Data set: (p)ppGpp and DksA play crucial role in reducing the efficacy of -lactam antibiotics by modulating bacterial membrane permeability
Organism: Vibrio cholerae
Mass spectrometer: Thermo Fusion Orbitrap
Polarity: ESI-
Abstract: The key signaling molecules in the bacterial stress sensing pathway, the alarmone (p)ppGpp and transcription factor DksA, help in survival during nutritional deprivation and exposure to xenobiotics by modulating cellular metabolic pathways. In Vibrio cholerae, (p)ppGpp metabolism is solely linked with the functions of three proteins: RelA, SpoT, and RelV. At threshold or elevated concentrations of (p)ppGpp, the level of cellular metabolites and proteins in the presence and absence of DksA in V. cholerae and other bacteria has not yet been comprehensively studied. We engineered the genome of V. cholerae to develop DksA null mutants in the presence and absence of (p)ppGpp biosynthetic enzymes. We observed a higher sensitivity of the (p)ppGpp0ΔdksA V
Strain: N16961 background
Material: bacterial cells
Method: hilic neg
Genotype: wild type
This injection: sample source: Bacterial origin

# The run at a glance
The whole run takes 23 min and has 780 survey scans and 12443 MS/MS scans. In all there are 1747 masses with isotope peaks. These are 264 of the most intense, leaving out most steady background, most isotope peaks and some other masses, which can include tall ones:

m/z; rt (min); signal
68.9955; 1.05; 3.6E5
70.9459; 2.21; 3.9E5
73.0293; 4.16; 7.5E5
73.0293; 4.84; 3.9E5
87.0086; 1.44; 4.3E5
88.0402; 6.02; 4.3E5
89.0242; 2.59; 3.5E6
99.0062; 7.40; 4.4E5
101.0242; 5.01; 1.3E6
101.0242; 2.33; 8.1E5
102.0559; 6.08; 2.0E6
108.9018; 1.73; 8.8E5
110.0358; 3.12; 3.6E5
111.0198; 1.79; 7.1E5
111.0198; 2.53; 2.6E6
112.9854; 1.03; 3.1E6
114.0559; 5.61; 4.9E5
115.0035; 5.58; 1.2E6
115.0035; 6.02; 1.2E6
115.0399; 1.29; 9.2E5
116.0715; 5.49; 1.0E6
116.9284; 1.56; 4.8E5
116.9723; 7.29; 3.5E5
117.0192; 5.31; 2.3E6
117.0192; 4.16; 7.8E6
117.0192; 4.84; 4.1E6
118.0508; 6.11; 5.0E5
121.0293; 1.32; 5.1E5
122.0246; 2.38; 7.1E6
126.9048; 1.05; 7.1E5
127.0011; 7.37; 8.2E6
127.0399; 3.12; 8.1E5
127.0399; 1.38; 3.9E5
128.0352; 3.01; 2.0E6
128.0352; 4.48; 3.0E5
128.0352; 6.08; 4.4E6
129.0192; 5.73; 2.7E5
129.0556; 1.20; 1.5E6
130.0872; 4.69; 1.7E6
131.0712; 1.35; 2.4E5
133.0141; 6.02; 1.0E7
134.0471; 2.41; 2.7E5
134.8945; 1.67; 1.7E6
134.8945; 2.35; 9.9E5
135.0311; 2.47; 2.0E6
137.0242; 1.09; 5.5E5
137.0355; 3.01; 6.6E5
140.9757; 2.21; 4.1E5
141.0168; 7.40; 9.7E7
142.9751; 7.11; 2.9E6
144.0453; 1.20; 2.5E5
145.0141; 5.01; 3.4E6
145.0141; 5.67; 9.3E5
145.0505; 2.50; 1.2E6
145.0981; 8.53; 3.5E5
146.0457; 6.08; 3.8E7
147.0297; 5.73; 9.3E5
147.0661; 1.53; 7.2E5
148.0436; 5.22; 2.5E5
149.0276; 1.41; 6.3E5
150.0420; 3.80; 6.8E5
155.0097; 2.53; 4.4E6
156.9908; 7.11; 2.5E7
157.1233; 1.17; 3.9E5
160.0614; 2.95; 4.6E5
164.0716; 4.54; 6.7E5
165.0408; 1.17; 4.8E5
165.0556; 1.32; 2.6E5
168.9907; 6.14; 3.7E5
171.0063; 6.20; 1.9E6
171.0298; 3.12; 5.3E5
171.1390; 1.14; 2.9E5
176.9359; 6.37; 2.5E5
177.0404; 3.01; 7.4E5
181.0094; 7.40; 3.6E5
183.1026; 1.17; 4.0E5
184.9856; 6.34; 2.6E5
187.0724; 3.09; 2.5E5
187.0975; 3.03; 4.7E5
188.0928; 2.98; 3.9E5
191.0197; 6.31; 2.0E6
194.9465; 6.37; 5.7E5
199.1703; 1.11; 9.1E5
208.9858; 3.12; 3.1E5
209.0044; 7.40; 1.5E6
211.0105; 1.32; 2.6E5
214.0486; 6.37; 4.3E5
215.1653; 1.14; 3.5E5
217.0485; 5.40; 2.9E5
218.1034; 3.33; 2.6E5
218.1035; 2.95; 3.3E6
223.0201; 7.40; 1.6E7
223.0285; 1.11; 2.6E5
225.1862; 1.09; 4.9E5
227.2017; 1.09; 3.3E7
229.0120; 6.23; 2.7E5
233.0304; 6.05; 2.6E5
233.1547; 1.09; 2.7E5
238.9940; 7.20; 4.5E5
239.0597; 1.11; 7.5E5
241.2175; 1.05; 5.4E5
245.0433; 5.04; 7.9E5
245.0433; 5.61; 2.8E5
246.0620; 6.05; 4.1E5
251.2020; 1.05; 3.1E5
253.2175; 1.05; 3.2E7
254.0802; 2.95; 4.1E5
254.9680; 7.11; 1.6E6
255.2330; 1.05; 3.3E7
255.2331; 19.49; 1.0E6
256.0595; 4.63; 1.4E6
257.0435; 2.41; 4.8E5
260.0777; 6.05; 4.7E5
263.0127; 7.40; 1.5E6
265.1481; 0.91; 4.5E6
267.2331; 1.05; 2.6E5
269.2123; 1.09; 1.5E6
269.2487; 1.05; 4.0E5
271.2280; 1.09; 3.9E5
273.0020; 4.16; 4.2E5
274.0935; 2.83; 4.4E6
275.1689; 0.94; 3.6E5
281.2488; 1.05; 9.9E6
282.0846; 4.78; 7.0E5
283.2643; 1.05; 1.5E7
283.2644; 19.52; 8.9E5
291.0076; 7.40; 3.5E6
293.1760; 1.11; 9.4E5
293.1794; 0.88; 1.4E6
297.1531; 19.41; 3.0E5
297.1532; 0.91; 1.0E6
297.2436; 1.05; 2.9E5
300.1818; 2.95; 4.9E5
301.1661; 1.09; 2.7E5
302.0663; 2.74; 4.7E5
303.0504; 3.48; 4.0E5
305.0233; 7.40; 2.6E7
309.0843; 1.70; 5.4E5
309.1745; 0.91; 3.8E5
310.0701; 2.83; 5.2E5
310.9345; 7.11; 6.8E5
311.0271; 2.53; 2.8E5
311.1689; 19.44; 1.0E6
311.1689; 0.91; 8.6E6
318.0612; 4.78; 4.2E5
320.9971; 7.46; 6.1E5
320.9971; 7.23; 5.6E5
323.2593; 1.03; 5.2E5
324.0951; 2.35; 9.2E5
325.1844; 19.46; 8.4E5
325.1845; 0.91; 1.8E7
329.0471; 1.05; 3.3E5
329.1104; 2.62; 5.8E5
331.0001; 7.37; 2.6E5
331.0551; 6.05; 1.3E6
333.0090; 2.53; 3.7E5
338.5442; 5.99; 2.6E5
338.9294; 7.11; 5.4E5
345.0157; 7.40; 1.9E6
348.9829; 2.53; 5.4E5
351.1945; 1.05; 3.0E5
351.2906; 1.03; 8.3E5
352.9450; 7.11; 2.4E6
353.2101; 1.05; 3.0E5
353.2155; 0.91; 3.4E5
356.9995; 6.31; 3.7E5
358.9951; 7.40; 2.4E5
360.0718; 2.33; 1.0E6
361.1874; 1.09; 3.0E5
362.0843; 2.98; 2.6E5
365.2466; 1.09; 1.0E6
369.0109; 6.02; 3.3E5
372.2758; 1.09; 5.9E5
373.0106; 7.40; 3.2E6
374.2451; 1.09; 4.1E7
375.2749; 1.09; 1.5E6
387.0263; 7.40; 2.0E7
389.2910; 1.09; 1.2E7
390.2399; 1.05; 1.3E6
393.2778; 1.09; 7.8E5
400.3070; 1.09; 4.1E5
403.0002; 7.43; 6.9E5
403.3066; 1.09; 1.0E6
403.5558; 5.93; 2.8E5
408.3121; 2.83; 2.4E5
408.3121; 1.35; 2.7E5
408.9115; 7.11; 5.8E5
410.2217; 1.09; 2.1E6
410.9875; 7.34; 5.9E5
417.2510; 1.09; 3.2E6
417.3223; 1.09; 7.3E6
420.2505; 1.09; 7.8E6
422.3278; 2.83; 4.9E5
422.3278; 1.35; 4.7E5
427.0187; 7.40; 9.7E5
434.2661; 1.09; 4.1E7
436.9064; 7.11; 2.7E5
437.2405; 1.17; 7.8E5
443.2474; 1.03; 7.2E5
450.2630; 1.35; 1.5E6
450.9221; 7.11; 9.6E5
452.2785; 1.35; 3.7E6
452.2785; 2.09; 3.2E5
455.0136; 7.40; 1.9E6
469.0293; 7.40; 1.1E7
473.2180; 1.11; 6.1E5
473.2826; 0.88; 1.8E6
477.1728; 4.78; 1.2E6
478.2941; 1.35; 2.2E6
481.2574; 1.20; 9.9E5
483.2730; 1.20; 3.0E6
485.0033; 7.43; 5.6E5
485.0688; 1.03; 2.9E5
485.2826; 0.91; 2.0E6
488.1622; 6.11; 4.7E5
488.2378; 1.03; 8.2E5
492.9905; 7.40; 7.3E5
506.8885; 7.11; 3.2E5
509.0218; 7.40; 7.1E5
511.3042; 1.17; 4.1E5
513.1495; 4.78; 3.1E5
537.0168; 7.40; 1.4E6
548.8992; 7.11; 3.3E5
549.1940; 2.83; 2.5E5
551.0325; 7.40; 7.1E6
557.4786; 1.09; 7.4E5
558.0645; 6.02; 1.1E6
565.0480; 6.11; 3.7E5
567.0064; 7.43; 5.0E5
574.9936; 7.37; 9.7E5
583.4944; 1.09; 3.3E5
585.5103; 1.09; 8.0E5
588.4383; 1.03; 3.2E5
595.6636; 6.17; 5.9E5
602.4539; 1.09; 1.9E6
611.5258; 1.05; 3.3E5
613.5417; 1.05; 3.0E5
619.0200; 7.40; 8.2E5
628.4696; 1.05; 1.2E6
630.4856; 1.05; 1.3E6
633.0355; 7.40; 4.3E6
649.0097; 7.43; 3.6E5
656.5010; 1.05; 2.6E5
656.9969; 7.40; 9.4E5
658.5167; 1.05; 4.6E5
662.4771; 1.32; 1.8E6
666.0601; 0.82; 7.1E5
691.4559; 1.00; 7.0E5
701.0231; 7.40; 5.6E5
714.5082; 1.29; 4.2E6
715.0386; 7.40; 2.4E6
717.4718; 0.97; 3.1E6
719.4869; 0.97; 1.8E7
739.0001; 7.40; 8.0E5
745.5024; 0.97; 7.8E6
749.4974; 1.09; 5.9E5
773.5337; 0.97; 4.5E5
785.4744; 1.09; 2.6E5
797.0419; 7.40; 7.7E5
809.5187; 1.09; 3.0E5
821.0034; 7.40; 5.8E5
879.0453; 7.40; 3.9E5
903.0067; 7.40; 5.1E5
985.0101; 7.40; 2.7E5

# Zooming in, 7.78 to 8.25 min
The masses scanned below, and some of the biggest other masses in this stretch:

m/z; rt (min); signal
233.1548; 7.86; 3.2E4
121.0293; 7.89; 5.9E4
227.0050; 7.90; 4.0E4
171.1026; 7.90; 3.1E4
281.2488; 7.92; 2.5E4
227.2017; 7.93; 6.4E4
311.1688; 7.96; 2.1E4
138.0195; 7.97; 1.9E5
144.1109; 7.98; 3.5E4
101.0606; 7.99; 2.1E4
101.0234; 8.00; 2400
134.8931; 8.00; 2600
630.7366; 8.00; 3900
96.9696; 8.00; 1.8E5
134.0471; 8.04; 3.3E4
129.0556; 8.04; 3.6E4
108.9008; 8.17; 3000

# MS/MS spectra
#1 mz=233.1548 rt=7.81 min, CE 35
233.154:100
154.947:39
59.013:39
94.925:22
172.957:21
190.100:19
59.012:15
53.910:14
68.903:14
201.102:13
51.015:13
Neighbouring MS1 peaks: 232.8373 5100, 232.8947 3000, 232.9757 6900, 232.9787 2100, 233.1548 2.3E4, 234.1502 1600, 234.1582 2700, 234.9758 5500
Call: Best ion formula, uncertain: C15H21O2-.

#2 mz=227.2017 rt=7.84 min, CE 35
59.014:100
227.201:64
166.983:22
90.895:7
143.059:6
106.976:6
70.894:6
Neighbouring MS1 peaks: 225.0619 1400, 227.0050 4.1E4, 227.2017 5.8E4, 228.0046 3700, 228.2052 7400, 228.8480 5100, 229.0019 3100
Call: C14H27O2-; most likely C14H28O2 as [M-H]-. No structure assigned.
Peak formulas, by exact mass: m/z 59.014 C2H3O2- (C12H24 lost) | m/z 227.201 C14H27O2- precursor
Possible structures for C14H28O2 [M-H]- (probability): Dodecyl acetate, CCCCCCCCCCCCOC(C)=O (0.22) | not listed (0.78)

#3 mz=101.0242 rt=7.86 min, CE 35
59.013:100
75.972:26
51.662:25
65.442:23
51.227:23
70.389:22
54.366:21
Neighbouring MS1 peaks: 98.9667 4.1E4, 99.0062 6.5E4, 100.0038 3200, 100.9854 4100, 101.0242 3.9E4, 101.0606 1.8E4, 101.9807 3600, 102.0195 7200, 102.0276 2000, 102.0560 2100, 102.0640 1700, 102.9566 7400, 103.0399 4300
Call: Composition C4H5O3-; not identified further. A better scan would help confirm this. Much of the strong signal is not assigned to this ion.

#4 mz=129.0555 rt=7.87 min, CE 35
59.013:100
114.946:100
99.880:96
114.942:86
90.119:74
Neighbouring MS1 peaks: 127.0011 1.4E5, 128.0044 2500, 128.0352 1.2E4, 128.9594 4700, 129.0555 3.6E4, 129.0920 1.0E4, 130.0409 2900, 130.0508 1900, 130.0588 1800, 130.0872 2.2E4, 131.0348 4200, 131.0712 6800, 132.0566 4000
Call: Composition C6H9O3-; not identified further. A better scan would help confirm this. Much of the strong signal is not assigned to this ion.

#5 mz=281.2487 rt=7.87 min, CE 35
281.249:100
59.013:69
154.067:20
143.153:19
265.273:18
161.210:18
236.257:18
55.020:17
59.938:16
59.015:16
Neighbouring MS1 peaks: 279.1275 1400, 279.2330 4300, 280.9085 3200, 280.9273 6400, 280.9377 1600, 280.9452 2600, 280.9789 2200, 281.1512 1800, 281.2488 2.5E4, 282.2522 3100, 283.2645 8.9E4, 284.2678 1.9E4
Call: Best ion formula, uncertain: C18H33O2-.

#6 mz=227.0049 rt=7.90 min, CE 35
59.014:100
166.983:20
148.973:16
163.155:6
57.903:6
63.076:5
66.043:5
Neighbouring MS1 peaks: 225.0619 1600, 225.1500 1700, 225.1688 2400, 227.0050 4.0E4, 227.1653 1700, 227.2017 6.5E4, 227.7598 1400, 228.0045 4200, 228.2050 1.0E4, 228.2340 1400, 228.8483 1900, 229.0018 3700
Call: Not annotated. The spectrum may be mixed.

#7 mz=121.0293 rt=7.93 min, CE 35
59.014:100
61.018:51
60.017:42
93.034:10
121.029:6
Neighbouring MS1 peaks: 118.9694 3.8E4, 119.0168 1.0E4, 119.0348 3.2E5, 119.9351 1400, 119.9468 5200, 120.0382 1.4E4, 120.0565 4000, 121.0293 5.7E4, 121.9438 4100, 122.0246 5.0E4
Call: C7H5O2-; most likely C7H6O2 as [M-H]-. No structure assigned.

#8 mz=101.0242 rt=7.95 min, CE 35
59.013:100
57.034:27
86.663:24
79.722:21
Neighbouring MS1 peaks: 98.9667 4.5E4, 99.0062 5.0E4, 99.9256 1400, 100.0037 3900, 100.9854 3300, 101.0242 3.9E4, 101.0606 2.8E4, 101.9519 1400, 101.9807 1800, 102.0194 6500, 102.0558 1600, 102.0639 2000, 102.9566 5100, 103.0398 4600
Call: Composition C4H5O3-; not identified further.
Peak formulas, by exact mass: m/z 57.034 C3H5O- (CO2 lost) | m/z 59.013 C2H3O2- (C2H2O lost)

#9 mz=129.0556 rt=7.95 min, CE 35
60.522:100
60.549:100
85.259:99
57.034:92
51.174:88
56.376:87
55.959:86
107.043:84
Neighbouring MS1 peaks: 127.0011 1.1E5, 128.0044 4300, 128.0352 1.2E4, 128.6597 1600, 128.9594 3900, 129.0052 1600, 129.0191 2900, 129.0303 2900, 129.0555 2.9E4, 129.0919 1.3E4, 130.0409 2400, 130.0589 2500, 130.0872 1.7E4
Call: Best ion formula, uncertain: C6H9O3-. Much of the strong signal is not assigned to this ion.

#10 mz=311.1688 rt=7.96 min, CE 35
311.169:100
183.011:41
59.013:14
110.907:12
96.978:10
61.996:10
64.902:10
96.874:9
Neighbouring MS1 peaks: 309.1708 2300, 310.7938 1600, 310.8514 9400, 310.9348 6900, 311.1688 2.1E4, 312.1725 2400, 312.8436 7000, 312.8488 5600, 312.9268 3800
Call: C17H27O3S-; most likely C17H28O3S as [M-H]-. No structure assigned. Likely class: Benzene and substituted derivatives. A better scan would help confirm this.
Peak formulas, by exact mass: m/z 59.013 C2H3O2- | m/z 183.011 C8H7O3S- (C9H20 lost) | m/z 311.169 C17H27O3S- precursor
Possible structures for C17H28O3S [M-H]- (probability): 4-undecan-3-ylbenzenesulfonic acid, CCCCCCCCC(CC)c1ccc(S(=O)(=O)O)cc1 (0.05) | C11-LAS, CCCCCCC(CCCC)c1ccc(S(=O)(=O)O)cc1 (0.05) | 4-undecan-4-ylbenzenesulfonic acid, CCCCCCCC(CCC)c1ccc(S(=O)(=O)O)cc1 (in silico) (0.03) | 4-undecylbenzenesulfonic acid, CCCCCCCCCCCc1ccc(S(=O)(=O)O)cc1 (0.03) | not listed (0.84)

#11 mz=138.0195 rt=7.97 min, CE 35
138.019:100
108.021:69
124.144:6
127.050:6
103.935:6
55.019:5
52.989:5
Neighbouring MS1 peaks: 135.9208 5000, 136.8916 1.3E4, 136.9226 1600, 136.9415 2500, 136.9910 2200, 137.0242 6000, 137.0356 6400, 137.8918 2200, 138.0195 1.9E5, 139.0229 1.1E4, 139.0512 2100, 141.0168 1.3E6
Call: C6H4NO3-; most likely C6H5NO3 as [M-H]-. No structure assigned.

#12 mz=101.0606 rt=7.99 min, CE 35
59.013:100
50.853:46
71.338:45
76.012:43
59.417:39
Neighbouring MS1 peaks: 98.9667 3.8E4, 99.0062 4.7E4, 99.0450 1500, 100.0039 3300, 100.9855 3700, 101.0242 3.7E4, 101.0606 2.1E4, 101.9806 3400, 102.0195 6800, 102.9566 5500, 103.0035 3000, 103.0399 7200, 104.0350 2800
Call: Composition C5H9O2-; not identified further. A better scan would help confirm this. Much of the strong signal is not assigned to this ion. The spectrum may be mixed.

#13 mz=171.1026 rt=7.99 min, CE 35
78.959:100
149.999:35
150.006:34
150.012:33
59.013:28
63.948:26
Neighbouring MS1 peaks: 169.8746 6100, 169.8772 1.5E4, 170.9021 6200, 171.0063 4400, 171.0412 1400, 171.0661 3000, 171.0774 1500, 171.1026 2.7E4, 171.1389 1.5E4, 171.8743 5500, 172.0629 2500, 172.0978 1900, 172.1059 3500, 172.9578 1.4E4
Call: Best ion formula, uncertain: C9H15O3-. A better scan would help confirm this. Much of the strong signal is not assigned to this ion. The spectrum may be mixed.

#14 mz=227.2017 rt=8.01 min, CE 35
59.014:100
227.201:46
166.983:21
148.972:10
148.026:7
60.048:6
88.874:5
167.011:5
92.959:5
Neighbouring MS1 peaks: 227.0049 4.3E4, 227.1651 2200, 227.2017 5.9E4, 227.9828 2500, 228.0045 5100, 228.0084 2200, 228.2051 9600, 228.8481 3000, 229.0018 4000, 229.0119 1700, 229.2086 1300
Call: C14H27O2-; most likely C14H28O2 as [M-H]-. No structure assigned. Likely class: Fatty Acyls.
Peak formulas, by exact mass: m/z 59.014 C2H3O2- (C12H24 lost) | m/z 227.201 C14H27O2- precursor
Possible structures for C14H28O2 [M-H]- (probability): Dodecyl acetate, CCCCCCCCCCCCOC(C)=O (0.11) | Myristic acid, CCCCCCCCCCCCCC(=O)O (0.10) | not listed (0.79)

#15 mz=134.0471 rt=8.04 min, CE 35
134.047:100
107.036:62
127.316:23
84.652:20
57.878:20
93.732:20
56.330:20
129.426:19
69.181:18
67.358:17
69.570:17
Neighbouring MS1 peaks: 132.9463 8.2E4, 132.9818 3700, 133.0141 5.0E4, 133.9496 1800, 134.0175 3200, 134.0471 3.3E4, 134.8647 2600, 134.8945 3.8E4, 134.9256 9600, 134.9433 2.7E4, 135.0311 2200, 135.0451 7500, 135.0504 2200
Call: Composition C5H4N5-; not identified further. A better scan would help confirm this. Much of the strong signal is not assigned to this ion.

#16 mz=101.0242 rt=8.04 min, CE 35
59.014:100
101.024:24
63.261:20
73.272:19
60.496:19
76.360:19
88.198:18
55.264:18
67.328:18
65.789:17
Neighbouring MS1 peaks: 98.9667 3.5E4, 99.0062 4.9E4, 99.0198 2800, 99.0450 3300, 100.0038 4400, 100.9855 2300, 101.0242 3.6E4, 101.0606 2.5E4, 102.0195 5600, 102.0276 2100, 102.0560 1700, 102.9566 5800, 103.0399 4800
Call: Composition C4H5O3-; not identified further. A better scan would help confirm this. Much of the strong signal is not assigned to this ion.

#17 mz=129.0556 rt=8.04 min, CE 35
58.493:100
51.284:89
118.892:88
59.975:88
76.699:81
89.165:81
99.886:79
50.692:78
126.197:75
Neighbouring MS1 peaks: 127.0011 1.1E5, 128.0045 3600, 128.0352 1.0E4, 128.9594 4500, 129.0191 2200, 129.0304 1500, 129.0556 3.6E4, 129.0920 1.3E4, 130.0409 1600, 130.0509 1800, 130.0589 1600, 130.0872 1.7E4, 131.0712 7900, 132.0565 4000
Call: Composition C6H9O3-; not identified further. A better scan would help confirm this. Much of the strong signal is not assigned to this ion.

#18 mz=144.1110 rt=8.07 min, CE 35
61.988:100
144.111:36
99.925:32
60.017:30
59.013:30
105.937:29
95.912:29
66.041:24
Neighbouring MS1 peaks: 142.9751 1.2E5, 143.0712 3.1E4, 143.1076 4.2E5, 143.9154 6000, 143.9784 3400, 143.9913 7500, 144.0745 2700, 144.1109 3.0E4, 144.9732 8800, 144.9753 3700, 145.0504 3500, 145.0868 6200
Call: Composition C8H15O2-; not identified further. The selected precursor is its M+1 isotope peak.

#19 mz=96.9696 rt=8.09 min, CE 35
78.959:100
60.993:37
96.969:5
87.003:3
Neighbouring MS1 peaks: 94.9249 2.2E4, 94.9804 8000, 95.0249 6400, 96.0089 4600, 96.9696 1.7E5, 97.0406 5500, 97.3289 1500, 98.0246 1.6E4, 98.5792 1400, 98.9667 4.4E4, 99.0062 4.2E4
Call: Composition H2O4P-; not identified further. Possibly formed in the source.
Peak formulas, by exact mass: m/z 78.959 O3P- (H2O lost) | m/z 96.969 H2O4P- precursor

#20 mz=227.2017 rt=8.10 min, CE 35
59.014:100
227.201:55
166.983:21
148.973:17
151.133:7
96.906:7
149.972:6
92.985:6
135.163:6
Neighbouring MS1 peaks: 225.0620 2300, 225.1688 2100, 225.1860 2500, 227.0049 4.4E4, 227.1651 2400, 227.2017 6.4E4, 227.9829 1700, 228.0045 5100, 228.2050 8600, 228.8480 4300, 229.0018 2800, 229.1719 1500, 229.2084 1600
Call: C14H27O2-; most likely C14H28O2 as [M-H]-. No structure assigned.
Peak formulas, by exact mass: m/z 59.014 C2H3O2- (C12H24 lost) | m/z 227.201 C14H27O2- precursor
Possible structures for C14H28O2 [M-H]- (probability): Dodecyl acetate, CCCCCCCCCCCCOC(C)=O (0.11) | Myristic acid, CCCCCCCCCCCCCC(=O)O (0.10) | not listed (0.79)

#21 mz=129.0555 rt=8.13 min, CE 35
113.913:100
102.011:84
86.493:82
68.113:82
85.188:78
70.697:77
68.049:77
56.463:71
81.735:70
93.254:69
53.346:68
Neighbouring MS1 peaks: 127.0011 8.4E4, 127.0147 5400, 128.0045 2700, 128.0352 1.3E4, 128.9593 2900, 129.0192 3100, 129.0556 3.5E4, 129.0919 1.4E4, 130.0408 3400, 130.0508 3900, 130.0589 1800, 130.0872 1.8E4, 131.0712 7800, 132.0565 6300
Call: Composition C6H9O3-; not identified further. A better scan would help confirm this. Much of the strong signal is not assigned to this ion.

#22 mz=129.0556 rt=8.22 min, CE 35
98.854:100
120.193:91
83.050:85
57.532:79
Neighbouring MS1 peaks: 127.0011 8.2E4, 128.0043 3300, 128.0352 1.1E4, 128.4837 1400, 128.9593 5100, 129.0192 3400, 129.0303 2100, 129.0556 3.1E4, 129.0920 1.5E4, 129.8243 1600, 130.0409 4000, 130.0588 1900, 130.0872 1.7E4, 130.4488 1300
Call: Composition C6H9O3-; not identified further. A better scan would help confirm this. Much of the strong signal is not assigned to this ion.

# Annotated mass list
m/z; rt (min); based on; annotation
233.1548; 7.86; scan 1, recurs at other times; tentatively C15H21O2- (perhaps background, or a peak's tail)
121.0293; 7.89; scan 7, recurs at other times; probably C7H6O2 [M-H]- (perhaps background, or a peak's tail)
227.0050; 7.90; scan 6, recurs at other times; not assigned (perhaps background, or a peak's tail)
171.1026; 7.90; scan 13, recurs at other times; tentatively C9H15O3- (the spectrum may be mixed) (perhaps background, or a peak's tail)
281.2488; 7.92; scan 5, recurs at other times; tentatively C18H33O2- (perhaps background, or a peak's tail)
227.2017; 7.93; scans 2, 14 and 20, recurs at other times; probably C14H28O2 [M-H]- (perhaps background, or a peak's tail)
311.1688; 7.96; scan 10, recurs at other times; probably C17H28O3S [M-H]- (perhaps background, or a peak's tail)
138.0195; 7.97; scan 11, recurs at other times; probably C6H5NO3 [M-H]- (perhaps background, or a peak's tail)
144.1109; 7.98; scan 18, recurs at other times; perhaps an isotope peak of C8H15O2- (perhaps background, or a peak's tail)
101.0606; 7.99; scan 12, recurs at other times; probably C5H9O2- (the spectrum may be mixed) (perhaps background, or a peak's tail)
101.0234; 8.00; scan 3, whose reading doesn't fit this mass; not assigned
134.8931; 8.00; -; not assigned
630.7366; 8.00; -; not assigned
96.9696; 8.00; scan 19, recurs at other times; probably H2O4P- (perhaps background, or a peak's tail)
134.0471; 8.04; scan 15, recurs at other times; probably C5H4N5- (the spectrum may be mixed) (perhaps background, or a peak's tail)
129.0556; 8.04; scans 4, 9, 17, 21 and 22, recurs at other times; probably C6H9O3- (the spectrum may be mixed) (perhaps background, or a peak's tail)
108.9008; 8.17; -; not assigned